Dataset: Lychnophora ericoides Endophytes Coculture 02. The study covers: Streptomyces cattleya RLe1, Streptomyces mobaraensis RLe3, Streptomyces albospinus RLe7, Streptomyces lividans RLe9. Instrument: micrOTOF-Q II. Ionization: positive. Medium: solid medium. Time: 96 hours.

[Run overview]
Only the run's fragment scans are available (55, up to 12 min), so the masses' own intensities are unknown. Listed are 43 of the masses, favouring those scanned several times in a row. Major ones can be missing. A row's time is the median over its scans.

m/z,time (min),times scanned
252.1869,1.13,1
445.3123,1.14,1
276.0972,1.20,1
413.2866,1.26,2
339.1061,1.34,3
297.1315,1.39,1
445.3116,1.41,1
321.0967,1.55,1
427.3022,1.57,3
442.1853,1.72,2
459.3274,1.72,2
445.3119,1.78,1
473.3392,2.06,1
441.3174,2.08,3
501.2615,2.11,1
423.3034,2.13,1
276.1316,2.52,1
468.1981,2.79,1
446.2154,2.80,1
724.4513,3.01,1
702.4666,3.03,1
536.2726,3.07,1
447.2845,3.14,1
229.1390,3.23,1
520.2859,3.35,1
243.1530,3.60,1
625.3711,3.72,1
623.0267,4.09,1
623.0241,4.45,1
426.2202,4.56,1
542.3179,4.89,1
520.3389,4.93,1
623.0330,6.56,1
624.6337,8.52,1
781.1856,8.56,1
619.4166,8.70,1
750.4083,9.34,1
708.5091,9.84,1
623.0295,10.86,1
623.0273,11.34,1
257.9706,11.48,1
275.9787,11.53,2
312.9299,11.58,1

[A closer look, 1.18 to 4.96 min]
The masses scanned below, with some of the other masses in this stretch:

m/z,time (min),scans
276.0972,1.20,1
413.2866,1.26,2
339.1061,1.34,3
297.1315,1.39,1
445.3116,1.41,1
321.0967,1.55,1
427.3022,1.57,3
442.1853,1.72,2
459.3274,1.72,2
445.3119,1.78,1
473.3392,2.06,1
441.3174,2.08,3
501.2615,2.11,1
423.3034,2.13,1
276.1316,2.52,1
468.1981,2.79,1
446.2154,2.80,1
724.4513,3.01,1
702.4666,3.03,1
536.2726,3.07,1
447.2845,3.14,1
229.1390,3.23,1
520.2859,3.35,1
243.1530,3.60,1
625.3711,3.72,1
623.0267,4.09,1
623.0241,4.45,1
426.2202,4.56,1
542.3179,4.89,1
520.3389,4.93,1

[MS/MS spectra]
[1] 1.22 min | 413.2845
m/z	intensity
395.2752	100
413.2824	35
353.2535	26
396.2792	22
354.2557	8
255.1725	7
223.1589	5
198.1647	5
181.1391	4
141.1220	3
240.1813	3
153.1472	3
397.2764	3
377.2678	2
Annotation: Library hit: Leupeptin analogue LVR (or VLR); C19H36N6O4; [M+H]+; O=CC(CCCN=C(N)N)NC(=O)C(NC(=O)C(CC(C)C)NC(C)=O)C(C)C. Isomers are not excluded. Compound class: Organic acids and derivatives > Carboxylic acids and derivatives.
Peak assignments: 240.1813 = C11H22N5O+ | 353.2535 = C18H33N4O3+ | 377.2678 = C19H33N6O2+ | 395.2752 = C19H35N6O3+ | 413.2824 = precursor

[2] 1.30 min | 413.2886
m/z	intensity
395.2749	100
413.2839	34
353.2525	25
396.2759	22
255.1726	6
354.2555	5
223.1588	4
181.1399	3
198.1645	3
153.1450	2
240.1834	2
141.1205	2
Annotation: Putatively Leupeptin analogue LVR (or VLR) (C19H36N6O4, [M+H]+): CC(=O)NC(CC(C)C)C(=O)NC(C(=O)NC(C=O)CCCN=C(N)N)C(C)C Stereochemistry is not determined. (Organic acids and derivatives > Carboxylic acids and derivatives).
Peak assignments: 353.2525 = C18H33N4O3+ | 395.2749 = C19H35N6O3+ | 413.2839 = precursor

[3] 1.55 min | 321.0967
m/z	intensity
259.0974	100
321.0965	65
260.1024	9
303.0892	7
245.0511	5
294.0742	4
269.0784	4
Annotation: Level 4: C16H16O7 | [M+H]+.
Peak assignments: 259.0974 = C15H15O4+ | 303.0892 = C16H15O6+ | 321.0965 = precursor

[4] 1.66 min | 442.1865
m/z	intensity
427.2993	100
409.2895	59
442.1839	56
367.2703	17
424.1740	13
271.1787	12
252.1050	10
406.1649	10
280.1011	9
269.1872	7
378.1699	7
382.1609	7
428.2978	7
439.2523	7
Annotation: Mass differences fit H2O to 424.1740, 2 H2O to 406.1649.

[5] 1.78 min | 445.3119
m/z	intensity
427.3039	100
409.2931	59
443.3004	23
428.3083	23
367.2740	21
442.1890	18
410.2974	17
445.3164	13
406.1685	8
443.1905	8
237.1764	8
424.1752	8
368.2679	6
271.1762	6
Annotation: Best ion formula, uncertain: C20H41N6O5+. This ion alone may not settle the call. Estimated probability 0.82.
Peak assignments: 271.1762 = C12H23N4O3+ | 367.2740 = C19H35N4O3+ | 368.2679 = C18H34N5O3+ | 409.2931 = C20H37N6O3+ | 427.3039 = C20H39N6O4+ | 445.3164 = precursor

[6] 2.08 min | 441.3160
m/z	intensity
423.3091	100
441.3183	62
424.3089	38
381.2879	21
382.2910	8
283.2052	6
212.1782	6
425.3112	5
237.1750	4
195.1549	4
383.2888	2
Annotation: C21H40N6O4, seen as [M+H]+. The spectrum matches Leupeptin Pr-LL, CCC(=O)NC(CC(C)C)C(=O)NC(CC(C)C)C(=O)NC(C=O)CCCN=C(N)N (MSI level 2). A positional isomer or stereoisomer could give the same spectrum.
Peak assignments: 381.2879 = C20H37N4O3+ | 423.3091 = C21H39N6O3+ | 441.3183 = precursor

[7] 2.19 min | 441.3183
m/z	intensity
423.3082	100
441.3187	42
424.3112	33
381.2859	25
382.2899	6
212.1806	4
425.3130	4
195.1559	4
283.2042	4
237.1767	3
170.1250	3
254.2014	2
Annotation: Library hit: Leupeptin Pr-LL; C21H40N6O4; [M+H]+; NC(N)=NCCCC(C=O)NC(=O)C(CC(C)C)NC(=O)C(CC(C)C)NC(=O)CC. A positional isomer or stereoisomer could give the same spectrum.
Peak assignments: 381.2859 = C20H37N4O3+ | 423.3082 = C21H39N6O3+ | 441.3187 = precursor

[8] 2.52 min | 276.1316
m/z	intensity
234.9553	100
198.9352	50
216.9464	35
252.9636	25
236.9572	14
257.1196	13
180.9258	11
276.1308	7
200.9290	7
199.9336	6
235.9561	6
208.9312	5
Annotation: Likely inorganic or metal-containing ion. Estimated probability 0.80.

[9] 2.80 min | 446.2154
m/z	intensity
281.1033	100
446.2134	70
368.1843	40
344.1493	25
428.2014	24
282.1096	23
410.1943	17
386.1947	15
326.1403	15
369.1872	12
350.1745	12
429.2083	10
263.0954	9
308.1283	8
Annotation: Mass differences fit 2 H2O to 410.1943, C2H4O2 to 386.1947. Tentative formulas, best first: C22H33NNaO7+, score 0.74. The first would be C22H33NO7 as [M+Na]+. Under C22H33NNaO7+: fragments: 428.2014 C22H31NNaO6+, 326.1403 C19H20NO4+, 308.1283 C19H18NO3+, 281.1033 C14H17O6+.

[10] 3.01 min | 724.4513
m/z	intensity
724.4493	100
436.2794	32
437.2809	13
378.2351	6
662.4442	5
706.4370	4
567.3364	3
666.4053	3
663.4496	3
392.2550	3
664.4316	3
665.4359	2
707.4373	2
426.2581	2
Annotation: Mass differences fit H2O to 706.4370. Tentative formulas, best first: C41H62N3O8+, score 0.12.

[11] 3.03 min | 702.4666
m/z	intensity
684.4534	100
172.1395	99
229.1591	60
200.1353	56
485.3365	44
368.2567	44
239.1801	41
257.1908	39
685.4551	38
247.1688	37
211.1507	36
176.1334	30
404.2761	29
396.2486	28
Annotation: Mass differences fit H2O to 684.4534.

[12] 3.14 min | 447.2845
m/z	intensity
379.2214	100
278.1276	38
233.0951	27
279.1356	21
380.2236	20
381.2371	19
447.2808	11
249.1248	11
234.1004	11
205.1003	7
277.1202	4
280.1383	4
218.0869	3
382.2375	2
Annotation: Mass differences fit C5H8 to 379.2214. Tentative formulas, best first: C25H39N2O5+, score 0.33.

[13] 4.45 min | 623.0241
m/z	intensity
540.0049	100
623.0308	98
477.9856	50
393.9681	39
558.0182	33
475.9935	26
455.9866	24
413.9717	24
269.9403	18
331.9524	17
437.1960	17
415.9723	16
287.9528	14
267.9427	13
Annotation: Likely inorganic or metal-containing ion. Estimated probability 0.80.

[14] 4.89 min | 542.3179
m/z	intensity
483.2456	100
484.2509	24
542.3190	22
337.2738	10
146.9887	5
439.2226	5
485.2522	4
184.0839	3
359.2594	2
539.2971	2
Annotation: C26H50NNaO7P+; most likely C26H50NO7P as [M+Na]+. No structure assigned. Estimated probability 0.93. Class: Glycerophospholipids.
Peak assignments: 439.2226 = C21H37NaO6P+ | 483.2456 = C23H41NaO7P+ | 542.3190 = precursor

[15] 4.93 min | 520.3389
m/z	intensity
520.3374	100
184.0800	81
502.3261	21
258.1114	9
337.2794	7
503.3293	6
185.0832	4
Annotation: Elutes with scan 14, and the two masses fit one molecule, C26H50NO7P, as [M+Na]+ there and [M+H]+ here. The ion is then C26H51NO7P+.

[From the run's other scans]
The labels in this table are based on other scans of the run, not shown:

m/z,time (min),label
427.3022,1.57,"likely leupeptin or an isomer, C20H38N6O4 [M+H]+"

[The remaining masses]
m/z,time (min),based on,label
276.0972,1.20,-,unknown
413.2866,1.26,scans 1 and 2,"putatively Leupeptin analogue LVR (or VLR) or an isomer, C19H36N6O4 [M+H]+"
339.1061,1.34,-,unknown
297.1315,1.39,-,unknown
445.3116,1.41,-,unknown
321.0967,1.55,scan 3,probably C16H16O7 [M+H]+
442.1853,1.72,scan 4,unknown
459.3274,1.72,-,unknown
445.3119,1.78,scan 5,tentatively C20H41N6O5+
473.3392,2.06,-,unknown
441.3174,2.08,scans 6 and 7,"putatively Leupeptin Pr-LL or an isomer, C21H40N6O4 [M+H]+, usually a lab contaminant"
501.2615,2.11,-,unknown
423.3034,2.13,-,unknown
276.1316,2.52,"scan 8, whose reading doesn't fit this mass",unknown
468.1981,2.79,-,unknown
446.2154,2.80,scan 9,unknown
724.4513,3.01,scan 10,unknown
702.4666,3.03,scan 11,unknown
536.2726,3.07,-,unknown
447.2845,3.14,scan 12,unknown
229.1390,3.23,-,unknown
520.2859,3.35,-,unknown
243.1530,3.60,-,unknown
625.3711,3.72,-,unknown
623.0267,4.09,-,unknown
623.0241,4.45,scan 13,probably an inorganic or metal-containing ion
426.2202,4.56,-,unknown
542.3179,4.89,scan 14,probably C26H50NO7P [M+Na]+
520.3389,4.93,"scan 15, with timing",probably [M+H]+ of the molecule that gives 542.3179 (C26H50NO7P)

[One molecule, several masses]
- At 4.89 min, 2 masses probably come from one molecule, C26H50NO7P: 542.3179 [M+Na]+ and 520.3389 [M+H]+.